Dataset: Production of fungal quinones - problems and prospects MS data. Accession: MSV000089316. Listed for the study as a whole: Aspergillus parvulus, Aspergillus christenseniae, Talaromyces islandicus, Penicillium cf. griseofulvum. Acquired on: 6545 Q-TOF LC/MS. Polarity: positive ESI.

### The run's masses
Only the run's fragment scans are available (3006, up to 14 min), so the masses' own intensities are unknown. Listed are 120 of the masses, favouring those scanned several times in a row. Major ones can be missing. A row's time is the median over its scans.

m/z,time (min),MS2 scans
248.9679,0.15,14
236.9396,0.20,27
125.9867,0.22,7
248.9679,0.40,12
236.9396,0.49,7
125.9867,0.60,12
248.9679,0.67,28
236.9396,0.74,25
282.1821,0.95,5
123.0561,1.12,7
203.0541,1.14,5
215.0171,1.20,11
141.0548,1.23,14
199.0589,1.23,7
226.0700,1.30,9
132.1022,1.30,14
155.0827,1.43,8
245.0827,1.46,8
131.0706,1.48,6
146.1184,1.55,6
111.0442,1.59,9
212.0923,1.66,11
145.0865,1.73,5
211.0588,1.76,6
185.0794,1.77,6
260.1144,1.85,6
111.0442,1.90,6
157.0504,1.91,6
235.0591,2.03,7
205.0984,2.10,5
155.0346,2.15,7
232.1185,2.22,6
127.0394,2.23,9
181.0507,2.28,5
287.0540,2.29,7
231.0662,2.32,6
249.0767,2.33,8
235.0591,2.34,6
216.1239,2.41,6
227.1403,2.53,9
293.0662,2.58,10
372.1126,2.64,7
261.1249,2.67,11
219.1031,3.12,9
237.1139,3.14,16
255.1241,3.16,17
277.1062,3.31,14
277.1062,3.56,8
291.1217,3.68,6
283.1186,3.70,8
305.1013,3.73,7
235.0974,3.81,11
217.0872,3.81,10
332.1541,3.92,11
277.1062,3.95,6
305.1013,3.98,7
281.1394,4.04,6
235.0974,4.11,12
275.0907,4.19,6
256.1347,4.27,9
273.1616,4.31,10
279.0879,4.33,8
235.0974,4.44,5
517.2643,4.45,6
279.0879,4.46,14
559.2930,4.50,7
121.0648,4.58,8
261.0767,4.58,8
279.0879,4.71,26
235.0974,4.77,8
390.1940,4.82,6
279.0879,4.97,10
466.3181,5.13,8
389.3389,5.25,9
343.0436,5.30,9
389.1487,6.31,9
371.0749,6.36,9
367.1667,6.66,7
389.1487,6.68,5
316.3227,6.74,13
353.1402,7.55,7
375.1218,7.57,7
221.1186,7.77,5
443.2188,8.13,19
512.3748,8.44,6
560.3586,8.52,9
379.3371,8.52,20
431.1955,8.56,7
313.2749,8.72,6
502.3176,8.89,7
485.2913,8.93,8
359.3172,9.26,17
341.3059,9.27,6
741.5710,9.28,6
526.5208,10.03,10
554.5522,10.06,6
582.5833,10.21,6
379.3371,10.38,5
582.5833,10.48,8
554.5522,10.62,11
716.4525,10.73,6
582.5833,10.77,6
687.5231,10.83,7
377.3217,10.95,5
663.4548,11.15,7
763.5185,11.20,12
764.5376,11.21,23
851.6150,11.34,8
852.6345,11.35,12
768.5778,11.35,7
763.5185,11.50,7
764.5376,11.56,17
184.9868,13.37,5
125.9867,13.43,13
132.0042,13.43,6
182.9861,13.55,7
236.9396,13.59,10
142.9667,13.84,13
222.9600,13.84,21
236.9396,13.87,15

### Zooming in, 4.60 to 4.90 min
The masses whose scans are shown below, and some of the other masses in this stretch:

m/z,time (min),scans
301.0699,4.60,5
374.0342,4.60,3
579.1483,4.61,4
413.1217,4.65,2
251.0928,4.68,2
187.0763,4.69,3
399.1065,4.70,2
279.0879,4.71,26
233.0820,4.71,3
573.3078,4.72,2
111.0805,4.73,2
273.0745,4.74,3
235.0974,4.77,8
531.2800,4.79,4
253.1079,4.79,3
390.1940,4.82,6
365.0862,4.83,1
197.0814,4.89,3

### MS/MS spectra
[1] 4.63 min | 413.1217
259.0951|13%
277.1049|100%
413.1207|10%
Best ion formula, uncertain: C20H22NaO8+. This scan alone may not settle the call.
Peaks: 413.1207 = C20H22NaO8+ (precursor); 259.0951 = C15H15O4+

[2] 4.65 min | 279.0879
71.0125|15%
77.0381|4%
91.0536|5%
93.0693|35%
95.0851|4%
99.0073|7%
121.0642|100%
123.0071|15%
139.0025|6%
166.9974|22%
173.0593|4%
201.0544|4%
Ion C14H15O6+, likely [M+H]+ of C14H14O6; structure open.
Peaks: 201.0544 = C12H9O3+; 173.0593 = C11H9O2+; 121.0642 = C8H9O+; 99.0073 = C4H3O3+; 95.0851 = C7H11+; 93.0693 = C7H9+; 91.0536 = C7H7+; 77.0381 = C6H5+; 71.0125 = C3H3O2+

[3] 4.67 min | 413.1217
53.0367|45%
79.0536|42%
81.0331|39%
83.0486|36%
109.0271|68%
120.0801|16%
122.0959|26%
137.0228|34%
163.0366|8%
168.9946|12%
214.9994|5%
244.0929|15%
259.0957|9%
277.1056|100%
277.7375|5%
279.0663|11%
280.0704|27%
Small ions: 122.0959 C8H12N+, 120.0801 C8H10N+, 79.0536 C6H7+.

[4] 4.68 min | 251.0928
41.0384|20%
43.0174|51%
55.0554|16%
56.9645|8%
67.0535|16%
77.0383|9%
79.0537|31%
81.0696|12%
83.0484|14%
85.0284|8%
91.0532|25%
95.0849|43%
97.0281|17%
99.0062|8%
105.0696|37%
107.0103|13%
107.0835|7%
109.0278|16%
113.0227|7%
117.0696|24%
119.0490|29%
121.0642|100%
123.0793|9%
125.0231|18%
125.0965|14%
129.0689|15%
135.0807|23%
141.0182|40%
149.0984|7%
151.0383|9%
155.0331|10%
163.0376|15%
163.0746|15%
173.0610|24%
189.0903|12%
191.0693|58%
Best ion formula, uncertain: C13H15O5+.
Peaks: 191.0693 = C11H11O3+; 189.0903 = C12H13O2+; 163.0746 = C10H11O2+; 163.0376 = C9H7O3+; 155.0331 = C7H7O4+; 151.0383 = C8H7O3+; 141.0182 = C6H5O4+; 135.0807 = C9H11O+; 129.0689 = C10H9+; 125.0231 = C6H5O3+; 123.0793 = C8H11O+; 121.0642 = C8H9O+; 119.0490 = C8H7O+; 117.0696 = C9H9+; 113.0227 = C5H5O3+; 109.0278 = C6H5O2+; 105.0696 = C8H9+; 99.0062 = C4H3O3+; 97.0281 = C5H5O2+; 95.0849 = C7H11+; 91.0532 = C7H7+; 85.0284 = C4H5O2+; 83.0484 = C5H7O+; 81.0696 = C6H9+; 79.0537 = C6H7+; 77.0383 = C6H5+; 67.0535 = C5H7+; 43.0174 = C2H3O+; 41.0384 = C3H5+

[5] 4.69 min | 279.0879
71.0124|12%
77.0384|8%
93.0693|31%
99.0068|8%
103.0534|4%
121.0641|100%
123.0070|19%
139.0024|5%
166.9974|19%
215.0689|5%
Ion C14H15O6+, likely [M+H]+ of C14H14O6; structure open.
Peaks: 215.0689 = C13H11O3+; 121.0641 = C8H9O+; 103.0534 = C8H7+; 99.0068 = C4H3O3+; 93.0693 = C7H9+; 77.0384 = C6H5+; 71.0124 = C3H3O2+

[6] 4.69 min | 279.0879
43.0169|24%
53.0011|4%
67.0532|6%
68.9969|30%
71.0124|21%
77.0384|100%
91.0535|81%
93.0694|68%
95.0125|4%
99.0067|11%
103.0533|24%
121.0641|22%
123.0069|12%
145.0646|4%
Ion C14H15O6+, likely [M+H]+ of C14H14O6; structure open.
Peaks: 145.0646 = C10H9O+; 121.0641 = C8H9O+; 103.0533 = C8H7+; 99.0067 = C4H3O3+; 95.0125 = C5H3O2+; 93.0694 = C7H9+; 91.0535 = C7H7+; 77.0384 = C6H5+; 71.0124 = C3H3O2+; 68.9969 = C3HO2+; 67.0532 = C5H7+; 53.0011 = C3HO+; 43.0169 = C2H3O+

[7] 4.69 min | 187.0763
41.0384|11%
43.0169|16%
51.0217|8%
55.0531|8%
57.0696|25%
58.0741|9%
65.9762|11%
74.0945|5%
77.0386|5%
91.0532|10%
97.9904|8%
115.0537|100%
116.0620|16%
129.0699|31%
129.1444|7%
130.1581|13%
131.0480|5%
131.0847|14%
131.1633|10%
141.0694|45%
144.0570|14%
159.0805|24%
Composition C12H11O2+; not identified further.
Peaks: 159.0805 = C11H11O+; 144.0570 = C10H8O+•; 141.0694 = C11H9+; 131.0847 = C10H11+; 131.0480 = C9H7O+; 129.0699 = C10H9+; 116.0620 = C9H8+•; 115.0537 = C9H7+; 91.0532 = C7H7+; 77.0386 = C6H5+; 55.0531 = C4H7+; 51.0217 = C4H3+; 43.0169 = C2H3O+; 41.0384 = C3H5+

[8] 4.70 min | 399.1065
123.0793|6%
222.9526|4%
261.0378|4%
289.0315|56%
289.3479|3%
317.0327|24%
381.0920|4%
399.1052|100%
Best ion formula, uncertain: C19H20NaO8+.
Peaks: 399.1052 = C19H20NaO8+ (precursor); 381.0920 = C19H18NaO7+; 261.0378 = C13H9O6+; 123.0793 = C8H11O+

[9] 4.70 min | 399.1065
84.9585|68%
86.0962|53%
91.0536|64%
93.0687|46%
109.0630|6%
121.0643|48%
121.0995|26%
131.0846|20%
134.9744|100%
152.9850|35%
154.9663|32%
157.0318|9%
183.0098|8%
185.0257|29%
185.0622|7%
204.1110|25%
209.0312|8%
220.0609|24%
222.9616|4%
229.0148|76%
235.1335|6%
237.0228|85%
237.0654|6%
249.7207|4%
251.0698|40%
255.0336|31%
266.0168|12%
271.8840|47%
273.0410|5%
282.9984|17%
Small ions: 131.0846 C10H11+, 91.0536 C7H7+, 86.0962 C5H12N+. Candidate ion formulas, none certain: C17H23N2O5S2+, score 0.11.

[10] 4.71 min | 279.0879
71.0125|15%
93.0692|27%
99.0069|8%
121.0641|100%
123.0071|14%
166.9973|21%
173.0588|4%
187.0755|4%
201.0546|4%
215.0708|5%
Ion C14H15O6+, likely [M+H]+ of C14H14O6; structure open.
Peaks: 215.0708 = C13H11O3+; 201.0546 = C12H9O3+; 187.0755 = C12H11O2+; 173.0588 = C11H9O2+; 121.0641 = C8H9O+; 99.0069 = C4H3O3+; 93.0692 = C7H9+; 71.0125 = C3H3O2+

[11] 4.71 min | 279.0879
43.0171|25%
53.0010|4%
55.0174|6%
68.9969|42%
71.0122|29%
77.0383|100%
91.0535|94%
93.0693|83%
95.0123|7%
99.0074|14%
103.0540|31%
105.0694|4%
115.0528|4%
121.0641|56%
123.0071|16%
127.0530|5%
Ion C14H15O6+, likely [M+H]+ of C14H14O6; structure open.
Peaks: 127.0530 = C10H7+; 121.0641 = C8H9O+; 115.0528 = C9H7+; 105.0694 = C8H9+; 103.0540 = C8H7+; 99.0074 = C4H3O3+; 95.0123 = C5H3O2+; 93.0693 = C7H9+; 91.0535 = C7H7+; 77.0383 = C6H5+; 71.0122 = C3H3O2+; 68.9969 = C3HO2+; 55.0174 = C3H3O+; 53.0010 = C3HO+; 43.0171 = C2H3O+

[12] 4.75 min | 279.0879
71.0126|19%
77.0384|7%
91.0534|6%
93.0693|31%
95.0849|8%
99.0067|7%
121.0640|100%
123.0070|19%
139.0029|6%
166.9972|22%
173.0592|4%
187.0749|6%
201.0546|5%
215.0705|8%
Ion C14H15O6+, likely [M+H]+ of C14H14O6; structure open.
Peaks: 215.0705 = C13H11O3+; 201.0546 = C12H9O3+; 187.0749 = C12H11O2+; 173.0592 = C11H9O2+; 121.0640 = C8H9O+; 99.0067 = C4H3O3+; 95.0849 = C7H11+; 93.0693 = C7H9+; 91.0534 = C7H7+; 77.0384 = C6H5+; 71.0126 = C3H3O2+

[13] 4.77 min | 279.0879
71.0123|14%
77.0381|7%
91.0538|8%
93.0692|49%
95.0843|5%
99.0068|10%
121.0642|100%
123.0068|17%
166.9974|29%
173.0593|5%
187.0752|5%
Ion C14H15O6+, likely [M+H]+ of C14H14O6; structure open.
Peaks: 187.0752 = C12H11O2+; 173.0593 = C11H9O2+; 121.0642 = C8H9O+; 99.0068 = C4H3O3+; 95.0843 = C7H11+; 93.0692 = C7H9+; 91.0538 = C7H7+; 77.0381 = C6H5+; 71.0123 = C3H3O2+

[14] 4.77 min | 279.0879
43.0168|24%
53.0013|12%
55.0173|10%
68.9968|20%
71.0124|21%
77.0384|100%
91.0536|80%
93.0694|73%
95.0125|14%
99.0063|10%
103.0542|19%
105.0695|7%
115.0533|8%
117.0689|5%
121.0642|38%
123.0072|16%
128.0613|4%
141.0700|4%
Ion C14H15O6+, likely [M+H]+ of C14H14O6; structure open.
Peaks: 141.0700 = C11H9+; 121.0642 = C8H9O+; 117.0689 = C9H9+; 115.0533 = C9H7+; 105.0695 = C8H9+; 103.0542 = C8H7+; 99.0063 = C4H3O3+; 95.0125 = C5H3O2+; 93.0694 = C7H9+; 91.0536 = C7H7+; 77.0384 = C6H5+; 71.0124 = C3H3O2+; 68.9968 = C3HO2+; 55.0173 = C3H3O+; 53.0013 = C3HO+; 43.0168 = C2H3O+

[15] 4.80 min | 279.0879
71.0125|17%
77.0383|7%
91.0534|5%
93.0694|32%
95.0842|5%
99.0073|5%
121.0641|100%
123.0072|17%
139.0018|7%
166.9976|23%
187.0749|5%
Ion C14H15O6+, likely [M+H]+ of C14H14O6; structure open.
Peaks: 187.0749 = C12H11O2+; 121.0641 = C8H9O+; 99.0073 = C4H3O3+; 95.0842 = C7H11+; 93.0694 = C7H9+; 91.0534 = C7H7+; 77.0383 = C6H5+; 71.0125 = C3H3O2+

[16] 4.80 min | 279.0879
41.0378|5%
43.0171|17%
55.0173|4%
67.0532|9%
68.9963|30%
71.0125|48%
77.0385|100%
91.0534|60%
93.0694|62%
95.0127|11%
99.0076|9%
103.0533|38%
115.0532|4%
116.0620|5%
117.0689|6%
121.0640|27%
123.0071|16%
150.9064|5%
Ion C14H15O6+, likely [M+H]+ of C14H14O6; structure open.
Peaks: 121.0640 = C8H9O+; 117.0689 = C9H9+; 115.0532 = C9H7+; 103.0533 = C8H7+; 99.0076 = C4H3O3+; 95.0127 = C5H3O2+; 93.0694 = C7H9+; 91.0534 = C7H7+; 77.0385 = C6H5+; 71.0125 = C3H3O2+; 68.9963 = C3HO2+; 67.0532 = C5H7+; 55.0173 = C3H3O+; 43.0171 = C2H3O+; 41.0378 = C3H5+

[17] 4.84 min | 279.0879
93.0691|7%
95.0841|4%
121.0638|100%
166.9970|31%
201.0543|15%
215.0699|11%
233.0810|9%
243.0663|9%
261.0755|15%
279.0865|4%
Ion C14H15O6+, likely [M+H]+ of C14H14O6; structure open.
Peaks: 279.0865 = C14H15O6+ (precursor); 261.0755 = C14H13O5+; 233.0810 = C13H13O4+; 215.0699 = C13H11O3+; 201.0543 = C12H9O3+; 121.0638 = C8H9O+; 95.0841 = C7H11+; 93.0691 = C7H9+
Chance of each structure for C14H14O6 [M+H]+: 0.12 CC=CC=CC=CC(O)=C1C(=O)OC(CC(=O)O)C1=O (in silico); 0.88 other

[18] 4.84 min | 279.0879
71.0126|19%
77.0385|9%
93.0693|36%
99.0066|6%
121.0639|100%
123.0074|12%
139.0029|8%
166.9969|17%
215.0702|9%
Ion C14H15O6+, likely [M+H]+ of C14H14O6; structure open.
Peaks: 215.0702 = C13H11O3+; 121.0639 = C8H9O+; 99.0066 = C4H3O3+; 93.0693 = C7H9+; 77.0385 = C6H5+; 71.0126 = C3H3O2+

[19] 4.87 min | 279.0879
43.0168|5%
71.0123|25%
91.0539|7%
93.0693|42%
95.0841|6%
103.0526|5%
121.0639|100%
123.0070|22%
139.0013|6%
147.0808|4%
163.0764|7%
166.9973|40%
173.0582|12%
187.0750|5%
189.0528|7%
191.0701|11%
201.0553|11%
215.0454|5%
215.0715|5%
Ion C14H15O6+, likely [M+H]+ of C14H14O6; structure open.
Peaks: 191.0701 = C11H11O3+; 189.0528 = C11H9O3+; 187.0750 = C12H11O2+; 173.0582 = C11H9O2+; 147.0808 = C10H11O+; 121.0639 = C8H9O+; 95.0841 = C7H11+; 93.0693 = C7H9+; 91.0539 = C7H7+; 71.0123 = C3H3O2+; 43.0168 = C2H3O+

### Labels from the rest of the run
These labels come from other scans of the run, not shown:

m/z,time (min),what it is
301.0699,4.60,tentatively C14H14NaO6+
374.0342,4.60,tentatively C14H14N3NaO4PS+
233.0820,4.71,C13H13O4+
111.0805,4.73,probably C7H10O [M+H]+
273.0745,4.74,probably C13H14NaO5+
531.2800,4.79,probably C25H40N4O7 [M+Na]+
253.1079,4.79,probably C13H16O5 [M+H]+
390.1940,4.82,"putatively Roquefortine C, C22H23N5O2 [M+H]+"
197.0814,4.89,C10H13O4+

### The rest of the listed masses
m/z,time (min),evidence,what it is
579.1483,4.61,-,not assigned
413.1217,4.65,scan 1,tentatively C20H22NaO8+
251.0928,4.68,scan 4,tentatively C13H15O5+
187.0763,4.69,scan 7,C12H11O2+
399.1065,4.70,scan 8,tentatively C19H20NaO8+
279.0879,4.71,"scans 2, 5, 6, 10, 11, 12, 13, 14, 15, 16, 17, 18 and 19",probably C14H14O6 [M+H]+
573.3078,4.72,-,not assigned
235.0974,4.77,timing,probably [M+H-H2O]+ of the molecule that gives 253.1079 (C13H16O5)
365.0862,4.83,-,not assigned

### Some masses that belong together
- At 4.79 min, 2 masses probably come from one molecule, C13H16O5: 253.1079 [M+H]+ and 235.0974 [M+H-H2O]+.